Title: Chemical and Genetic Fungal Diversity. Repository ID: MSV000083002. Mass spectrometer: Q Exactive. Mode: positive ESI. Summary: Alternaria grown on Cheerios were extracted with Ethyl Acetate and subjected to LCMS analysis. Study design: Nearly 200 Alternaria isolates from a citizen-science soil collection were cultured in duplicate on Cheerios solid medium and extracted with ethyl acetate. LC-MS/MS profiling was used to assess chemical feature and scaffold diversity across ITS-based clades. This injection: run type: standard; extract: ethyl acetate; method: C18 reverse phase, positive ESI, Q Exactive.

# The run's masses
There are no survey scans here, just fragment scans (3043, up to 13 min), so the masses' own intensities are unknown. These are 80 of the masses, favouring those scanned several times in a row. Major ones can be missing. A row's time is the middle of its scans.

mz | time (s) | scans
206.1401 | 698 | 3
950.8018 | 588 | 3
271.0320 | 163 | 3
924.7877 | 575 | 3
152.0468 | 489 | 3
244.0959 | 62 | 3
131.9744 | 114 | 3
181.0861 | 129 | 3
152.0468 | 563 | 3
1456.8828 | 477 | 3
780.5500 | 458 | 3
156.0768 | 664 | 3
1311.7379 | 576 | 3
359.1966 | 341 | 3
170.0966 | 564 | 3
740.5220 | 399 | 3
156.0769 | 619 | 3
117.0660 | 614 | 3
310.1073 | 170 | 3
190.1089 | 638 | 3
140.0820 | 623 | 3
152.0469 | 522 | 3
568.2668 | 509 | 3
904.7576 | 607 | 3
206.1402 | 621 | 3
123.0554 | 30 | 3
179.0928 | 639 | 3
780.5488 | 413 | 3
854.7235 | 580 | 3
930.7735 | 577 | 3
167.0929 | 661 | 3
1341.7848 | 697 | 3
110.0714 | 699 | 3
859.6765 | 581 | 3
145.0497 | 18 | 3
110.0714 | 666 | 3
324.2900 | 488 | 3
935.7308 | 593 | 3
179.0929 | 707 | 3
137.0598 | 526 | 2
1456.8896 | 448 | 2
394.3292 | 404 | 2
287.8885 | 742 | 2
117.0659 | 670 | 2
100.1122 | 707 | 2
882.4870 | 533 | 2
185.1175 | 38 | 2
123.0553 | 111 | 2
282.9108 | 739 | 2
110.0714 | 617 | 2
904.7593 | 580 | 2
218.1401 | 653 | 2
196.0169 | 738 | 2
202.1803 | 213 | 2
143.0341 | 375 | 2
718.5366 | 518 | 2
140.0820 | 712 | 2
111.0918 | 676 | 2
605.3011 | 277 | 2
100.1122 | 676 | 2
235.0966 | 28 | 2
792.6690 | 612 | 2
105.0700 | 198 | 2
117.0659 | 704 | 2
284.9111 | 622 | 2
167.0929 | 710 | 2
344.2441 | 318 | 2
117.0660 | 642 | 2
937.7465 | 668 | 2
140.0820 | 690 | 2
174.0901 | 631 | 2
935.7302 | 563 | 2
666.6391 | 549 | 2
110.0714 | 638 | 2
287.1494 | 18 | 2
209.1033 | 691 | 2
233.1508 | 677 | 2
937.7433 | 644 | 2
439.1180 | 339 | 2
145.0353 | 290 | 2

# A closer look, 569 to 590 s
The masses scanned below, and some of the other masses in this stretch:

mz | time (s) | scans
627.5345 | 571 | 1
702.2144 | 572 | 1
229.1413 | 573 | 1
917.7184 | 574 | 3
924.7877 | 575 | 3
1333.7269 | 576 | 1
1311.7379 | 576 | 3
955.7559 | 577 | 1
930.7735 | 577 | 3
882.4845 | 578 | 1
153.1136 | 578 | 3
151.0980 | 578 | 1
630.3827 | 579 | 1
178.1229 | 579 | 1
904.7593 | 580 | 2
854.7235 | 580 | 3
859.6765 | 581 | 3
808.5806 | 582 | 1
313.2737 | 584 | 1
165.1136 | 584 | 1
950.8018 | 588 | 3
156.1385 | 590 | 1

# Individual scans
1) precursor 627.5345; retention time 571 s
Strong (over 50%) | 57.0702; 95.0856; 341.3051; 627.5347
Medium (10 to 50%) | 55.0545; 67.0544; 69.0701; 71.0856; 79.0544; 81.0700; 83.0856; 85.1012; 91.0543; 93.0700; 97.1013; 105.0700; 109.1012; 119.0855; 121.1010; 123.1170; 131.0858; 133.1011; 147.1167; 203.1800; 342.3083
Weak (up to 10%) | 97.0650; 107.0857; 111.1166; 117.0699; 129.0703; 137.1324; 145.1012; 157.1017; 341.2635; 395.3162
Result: Best ion formula, uncertain: C41H71O4+.
Assigned peaks:
55.0545: C4H7+
57.0702: C4H9+
67.0544: C5H7+
69.0701: C5H9+
71.0856: C5H11+
79.0544: C6H7+
81.0700: C6H9+
83.0856: C6H11+
85.1012: C6H13+
91.0543: C7H7+
93.0700: C7H9+
95.0856: C7H11+
97.0650: C6H9O+
97.1013: C7H13+
105.0700: C8H9+
107.0857: C8H11+
109.1012: C8H13+
117.0699: C9H9+
119.0855: C9H11+
121.1010: C9H13+
123.1170: C9H15+
131.0858: C10H11+
133.1011: C10H13+
137.1324: C10H17+
147.1167: C11H15+
203.1800: C15H23+
341.3051: C21H41O3+
395.3162: C24H43O4+
627.5347: C41H71O4+ (precursor)

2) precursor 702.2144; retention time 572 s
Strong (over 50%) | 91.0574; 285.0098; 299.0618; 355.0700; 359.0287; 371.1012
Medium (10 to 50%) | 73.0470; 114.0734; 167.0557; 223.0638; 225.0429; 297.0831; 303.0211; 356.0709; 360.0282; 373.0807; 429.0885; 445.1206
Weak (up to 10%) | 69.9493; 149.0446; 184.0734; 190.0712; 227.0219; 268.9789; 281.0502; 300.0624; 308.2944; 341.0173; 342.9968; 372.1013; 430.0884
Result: Likely siloxane background ion.

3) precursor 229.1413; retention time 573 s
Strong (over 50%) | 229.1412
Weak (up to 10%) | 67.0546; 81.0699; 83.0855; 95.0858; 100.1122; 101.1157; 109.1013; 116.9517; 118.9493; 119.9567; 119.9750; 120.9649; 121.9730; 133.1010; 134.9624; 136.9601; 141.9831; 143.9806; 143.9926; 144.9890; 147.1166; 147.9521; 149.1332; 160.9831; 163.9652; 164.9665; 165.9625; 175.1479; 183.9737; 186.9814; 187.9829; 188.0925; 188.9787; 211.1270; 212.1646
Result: Best ion formula, uncertain: C10H22NaO4+. May be an in-source fragment.

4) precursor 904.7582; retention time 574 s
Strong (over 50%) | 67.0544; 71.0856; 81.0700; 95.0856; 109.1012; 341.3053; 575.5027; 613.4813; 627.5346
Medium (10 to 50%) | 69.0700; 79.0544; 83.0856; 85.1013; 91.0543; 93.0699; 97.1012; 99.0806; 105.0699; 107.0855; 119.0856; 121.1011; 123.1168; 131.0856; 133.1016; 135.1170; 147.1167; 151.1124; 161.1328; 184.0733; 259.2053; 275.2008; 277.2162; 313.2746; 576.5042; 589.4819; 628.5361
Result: Small ions: 161.1328 C12H17+, 151.1124 C10H15O+, 147.1167 C11H15+, 135.1170 C10H15+, 133.1016 C10H13+, 131.0856 C10H11+, 123.1168 C9H15+, 121.1011 C9H13+, 119.0856 C9H11+, 109.1012 C8H13+, 107.0855 C8H11+, 105.0699 C8H9+, 99.0806 C6H11O+, 97.1012 C7H13+, 95.0856 C7H11+, 93.0699 C7H9+, 91.0543 C7H7+, 85.1013 C6H13+, 83.0856 C6H11+, 81.0700 C6H9+, 79.0544 C6H7+, 71.0856 C5H11+, 69.0700 C5H9+, 67.0544 C5H7+. Often a marker: 91.0543 (benzyl or tropylium); isomers are possible.

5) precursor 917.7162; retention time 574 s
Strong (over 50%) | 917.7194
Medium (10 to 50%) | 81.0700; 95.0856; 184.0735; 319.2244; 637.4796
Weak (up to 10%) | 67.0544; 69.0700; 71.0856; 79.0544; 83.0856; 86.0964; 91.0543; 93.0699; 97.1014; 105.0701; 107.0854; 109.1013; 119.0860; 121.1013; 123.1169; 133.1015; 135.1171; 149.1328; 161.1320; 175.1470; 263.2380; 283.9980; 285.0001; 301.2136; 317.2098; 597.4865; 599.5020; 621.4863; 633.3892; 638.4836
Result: Small ions: 149.1328 C11H17+, 135.1171 C10H15+, 133.1015 C10H13+, 123.1169 C9H15+, 121.1013 C9H13+, 119.0860 C9H11+, 109.1013 C8H13+, 107.0854 C8H11+, 105.0701 C8H9+, 95.0856 C7H11+, 93.0699 C7H9+, 86.0964 C5H12N+, 83.0856 C6H11+, 81.0700 C6H9+, 79.0544 C6H7+, 71.0856 C5H11+, 69.0700 C5H9+, 67.0544 C5H7+.

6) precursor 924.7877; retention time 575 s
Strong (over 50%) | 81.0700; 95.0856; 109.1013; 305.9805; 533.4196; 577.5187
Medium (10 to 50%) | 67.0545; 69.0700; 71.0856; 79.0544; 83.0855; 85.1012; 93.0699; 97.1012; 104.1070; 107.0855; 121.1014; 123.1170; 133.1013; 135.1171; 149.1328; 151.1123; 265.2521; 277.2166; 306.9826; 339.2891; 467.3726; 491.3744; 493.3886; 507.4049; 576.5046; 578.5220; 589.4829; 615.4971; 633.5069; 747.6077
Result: Best ion formula, uncertain: C55H106NO9+. Another ion of the same compound would help confirm this.
Assigned peaks:
67.0545: C5H7+
69.0700: C5H9+
71.0856: C5H11+
79.0544: C6H7+
81.0700: C6H9+
83.0855: C6H11+
85.1012: C6H13+
93.0699: C7H9+
95.0856: C7H11+
97.1012: C7H13+
104.1070: C5H14NO+
107.0855: C8H11+
109.1013: C8H13+
121.1014: C9H13+
123.1170: C9H15+
133.1013: C10H13+
135.1171: C10H15+
149.1328: C11H17+
151.1123: C10H15O+
265.2521: C18H33O+
277.2166: C18H29O2+
339.2891: C21H39O3+
467.3726: C28H51O5+
491.3744: C30H51O5+
493.3886: C30H53O5+
507.4049: C31H55O5+
577.5187: C37H69O4+

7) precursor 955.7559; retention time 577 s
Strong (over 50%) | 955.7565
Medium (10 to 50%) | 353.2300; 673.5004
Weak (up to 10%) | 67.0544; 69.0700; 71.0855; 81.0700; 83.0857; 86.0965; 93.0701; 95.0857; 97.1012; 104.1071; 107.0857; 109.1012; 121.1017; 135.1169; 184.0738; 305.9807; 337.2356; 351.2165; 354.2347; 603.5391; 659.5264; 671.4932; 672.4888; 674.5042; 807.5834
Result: Best ion formula, uncertain: C57H104NaO9+.
Assigned peaks:
67.0544: C5H7+
69.0700: C5H9+
81.0700: C6H9+
83.0857: C6H11+
93.0701: C7H9+
95.0857: C7H11+
97.1012: C7H13+
107.0857: C8H11+
109.1012: C8H13+
121.1017: C9H13+
353.2300: C18H34NaO5+
673.5004: C39H70NaO7+
955.7565: C57H104NaO9+ (precursor)

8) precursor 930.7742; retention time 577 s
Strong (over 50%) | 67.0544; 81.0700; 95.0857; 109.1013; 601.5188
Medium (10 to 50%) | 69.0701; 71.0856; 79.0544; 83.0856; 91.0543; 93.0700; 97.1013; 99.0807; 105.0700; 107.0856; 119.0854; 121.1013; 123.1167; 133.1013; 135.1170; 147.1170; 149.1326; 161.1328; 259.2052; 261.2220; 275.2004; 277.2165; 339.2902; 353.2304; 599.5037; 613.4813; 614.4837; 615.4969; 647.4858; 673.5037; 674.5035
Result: Likely formula C57H100O8 ([M+NH4]+, ion C57H104NO8+).
Assigned peaks:
67.0544: C5H7+
69.0701: C5H9+
71.0856: C5H11+
79.0544: C6H7+
81.0700: C6H9+
83.0856: C6H11+
91.0543: C7H7+
93.0700: C7H9+
95.0857: C7H11+
97.1013: C7H13+
99.0807: C6H11O+
105.0700: C8H9+
107.0856: C8H11+
109.1013: C8H13+
119.0854: C9H11+
121.1013: C9H13+
123.1167: C9H15+
133.1013: C10H13+
135.1170: C10H15+
147.1170: C11H15+
149.1326: C11H17+
161.1328: C12H17+
259.2052: C18H27O+
261.2220: C18H29O+
275.2004: C18H27O2+
277.2165: C18H29O2+
339.2902: C21H39O3+
599.5037: C39H67O4+
601.5188: C39H69O4+
613.4813: C39H65O5+
615.4969: C39H67O5+
673.5037: C41H69O7+

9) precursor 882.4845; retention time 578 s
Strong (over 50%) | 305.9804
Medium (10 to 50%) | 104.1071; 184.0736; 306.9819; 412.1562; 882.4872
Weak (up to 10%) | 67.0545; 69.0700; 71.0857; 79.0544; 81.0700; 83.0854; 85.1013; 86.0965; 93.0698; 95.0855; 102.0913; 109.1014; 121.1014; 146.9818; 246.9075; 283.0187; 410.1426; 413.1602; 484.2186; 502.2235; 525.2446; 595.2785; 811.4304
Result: Small ions: 109.1014 C8H13+, 104.1071 C5H14NO+, 102.0913 C5H12NO+, 95.0855 C7H11+, 86.0965 C5H12N+, 81.0700 C6H9+. Often a marker: 104.1071 (choline); isomers are possible.

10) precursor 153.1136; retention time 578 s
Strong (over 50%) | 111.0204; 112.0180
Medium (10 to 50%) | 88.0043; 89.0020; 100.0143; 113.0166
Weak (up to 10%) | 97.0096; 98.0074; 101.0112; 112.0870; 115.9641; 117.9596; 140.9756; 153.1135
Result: Composition C7H13N4+; not identified further. This scan alone may not settle the call. Much of the strong signal is not assigned to this ion.

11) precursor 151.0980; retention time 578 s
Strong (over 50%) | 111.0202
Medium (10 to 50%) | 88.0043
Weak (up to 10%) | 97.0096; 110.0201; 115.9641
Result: Best ion formula, uncertain: C7H11N4+. The call may need more than this one scan. Much of the strong signal is not assigned to this ion.

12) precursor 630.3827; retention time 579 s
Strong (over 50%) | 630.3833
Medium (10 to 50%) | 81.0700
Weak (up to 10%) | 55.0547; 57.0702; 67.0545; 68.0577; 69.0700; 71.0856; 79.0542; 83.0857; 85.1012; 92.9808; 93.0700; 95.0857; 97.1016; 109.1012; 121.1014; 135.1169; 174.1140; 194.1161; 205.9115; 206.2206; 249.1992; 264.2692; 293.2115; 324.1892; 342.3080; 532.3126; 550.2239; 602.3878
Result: Likely formula C31H53N5O7 ([M+Na]+, ion C31H53N5NaO7+). Another ion of the same compound would help confirm this.
Assigned peaks:
55.0547: C4H7+
57.0702: C4H9+
67.0545: C5H7+
69.0700: C5H9+
71.0856: C5H11+
79.0542: C6H7+
81.0700: C6H9+
83.0857: C6H11+
85.1012: C6H13+
93.0700: C7H9+
95.0857: C7H11+
97.1016: C7H13+
109.1012: C8H13+
121.1014: C9H13+
135.1169: C10H15+
264.2692: C18H34N+
293.2115: C18H29O3+
324.1892: C14H27N3NaO4+
602.3878: C30H53N5NaO6+
630.3833: C31H53N5NaO7+ (precursor)

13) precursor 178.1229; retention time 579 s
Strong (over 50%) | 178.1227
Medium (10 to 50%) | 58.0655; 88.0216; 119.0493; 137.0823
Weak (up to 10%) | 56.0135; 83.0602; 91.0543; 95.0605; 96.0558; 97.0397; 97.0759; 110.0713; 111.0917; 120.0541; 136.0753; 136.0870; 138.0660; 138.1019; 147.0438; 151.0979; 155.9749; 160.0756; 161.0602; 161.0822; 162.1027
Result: Likely formula C11H16NO ([M]+, ion C11H16NO+).

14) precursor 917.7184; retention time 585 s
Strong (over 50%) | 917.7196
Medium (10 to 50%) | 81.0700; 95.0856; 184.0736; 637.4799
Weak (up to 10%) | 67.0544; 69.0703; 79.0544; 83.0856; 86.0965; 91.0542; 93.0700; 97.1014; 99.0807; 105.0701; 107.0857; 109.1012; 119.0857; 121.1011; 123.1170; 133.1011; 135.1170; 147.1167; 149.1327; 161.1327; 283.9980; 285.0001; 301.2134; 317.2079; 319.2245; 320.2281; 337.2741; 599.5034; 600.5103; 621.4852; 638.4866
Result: Small ions: 149.1327 C11H17+, 135.1170 C10H15+, 133.1011 C10H13+, 123.1170 C9H15+, 121.1011 C9H13+, 119.0857 C9H11+, 109.1012 C8H13+, 107.0857 C8H11+, 105.0701 C8H9+, 97.1014 C7H13+, 95.0856 C7H11+, 93.0700 C7H9+, 91.0542 C7H7+, 86.0965 C5H12N+, 83.0856 C6H11+, 81.0700 C6H9+, 79.0544 C6H7+, 69.0703 C5H9+, 67.0544 C5H7+.

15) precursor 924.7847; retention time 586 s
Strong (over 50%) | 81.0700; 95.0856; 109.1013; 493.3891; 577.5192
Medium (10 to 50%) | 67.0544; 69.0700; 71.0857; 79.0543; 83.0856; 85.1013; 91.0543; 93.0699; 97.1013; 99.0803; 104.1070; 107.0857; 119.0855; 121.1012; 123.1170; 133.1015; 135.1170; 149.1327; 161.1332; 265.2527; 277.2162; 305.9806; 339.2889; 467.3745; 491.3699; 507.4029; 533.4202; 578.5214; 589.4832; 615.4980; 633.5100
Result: Small ions: 149.1327 C11H17+, 135.1170 C10H15+, 133.1015 C10H13+, 123.1170 C9H15+, 121.1012 C9H13+, 119.0855 C9H11+, 109.1013 C8H13+, 107.0857 C8H11+, 104.1070 C5H14NO+, 99.0803 C6H11O+, 97.1013 C7H13+, 95.0856 C7H11+, 93.0699 C7H9+, 91.0543 C7H7+, 85.1013 C6H13+, 83.0856 C6H11+, 81.0700 C6H9+, 79.0543 C6H7+, 71.0857 C5H11+, 69.0700 C5H9+, 67.0544 C5H7+. Often a marker: 104.1070 (choline); isomers are possible.

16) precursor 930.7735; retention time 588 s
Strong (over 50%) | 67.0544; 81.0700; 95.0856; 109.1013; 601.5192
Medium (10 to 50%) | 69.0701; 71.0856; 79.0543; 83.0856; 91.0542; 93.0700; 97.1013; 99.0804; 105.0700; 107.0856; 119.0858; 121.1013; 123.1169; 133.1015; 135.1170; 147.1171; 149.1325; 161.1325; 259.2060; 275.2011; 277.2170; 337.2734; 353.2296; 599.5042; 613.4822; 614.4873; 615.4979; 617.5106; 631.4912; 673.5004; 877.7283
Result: Likely formula C57H100O8 ([M+NH4]+, ion C57H104NO8+).
Assigned peaks:
67.0544: C5H7+
69.0701: C5H9+
71.0856: C5H11+
79.0543: C6H7+
81.0700: C6H9+
83.0856: C6H11+
91.0542: C7H7+
93.0700: C7H9+
95.0856: C7H11+
97.1013: C7H13+
99.0804: C6H11O+
105.0700: C8H9+
107.0856: C8H11+
109.1013: C8H13+
119.0858: C9H11+
121.1013: C9H13+
123.1169: C9H15+
133.1015: C10H13+
135.1170: C10H15+
147.1171: C11H15+
149.1325: C11H17+
161.1325: C12H17+
259.2060: C18H27O+
275.2011: C18H27O2+
277.2170: C18H29O2+
337.2734: C21H37O3+
599.5042: C39H67O4+
601.5192: C39H69O4+
613.4822: C39H65O5+
615.4979: C39H67O5+
877.7283: C57H97O6+

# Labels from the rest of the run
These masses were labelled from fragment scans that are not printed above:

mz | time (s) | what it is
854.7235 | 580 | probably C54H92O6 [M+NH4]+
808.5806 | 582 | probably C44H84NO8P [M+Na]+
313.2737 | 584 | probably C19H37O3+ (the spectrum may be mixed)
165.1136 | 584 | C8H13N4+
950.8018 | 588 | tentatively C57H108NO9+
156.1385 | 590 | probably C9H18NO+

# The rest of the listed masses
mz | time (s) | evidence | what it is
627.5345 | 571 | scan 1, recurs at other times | tentatively C41H71O4+ (perhaps background, or a peak's tail)
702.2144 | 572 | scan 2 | probably a siloxane background ion
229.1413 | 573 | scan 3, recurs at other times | tentatively C10H22NaO4+ (perhaps background, or a peak's tail)
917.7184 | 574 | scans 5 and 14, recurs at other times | unassigned (perhaps background, or a peak's tail)
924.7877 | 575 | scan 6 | tentatively C55H106NO9+
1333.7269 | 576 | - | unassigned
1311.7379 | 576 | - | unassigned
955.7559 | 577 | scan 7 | tentatively C57H104NaO9+
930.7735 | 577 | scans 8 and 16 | probably C57H100O8 [M+NH4]+
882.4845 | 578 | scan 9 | unassigned
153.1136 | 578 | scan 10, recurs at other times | probably C7H13N4+ (the spectrum may be mixed) (perhaps background, or a peak's tail)
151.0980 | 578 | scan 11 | tentatively C7H11N4+ (the spectrum may be mixed)
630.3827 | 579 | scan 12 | probably C31H53N5O7 [M+Na]+
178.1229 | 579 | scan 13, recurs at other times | probably C11H16NO [M]+ (perhaps background, or a peak's tail)
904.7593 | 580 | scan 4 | unassigned
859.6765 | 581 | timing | probably [M+Na]+ of the molecule that gives 854.7235 (C54H92O6)

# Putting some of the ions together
- At 580 s, 2 masses probably come from one molecule, C54H92O6: 854.7235 [M+NH4]+ and 859.6765 [M+Na]+.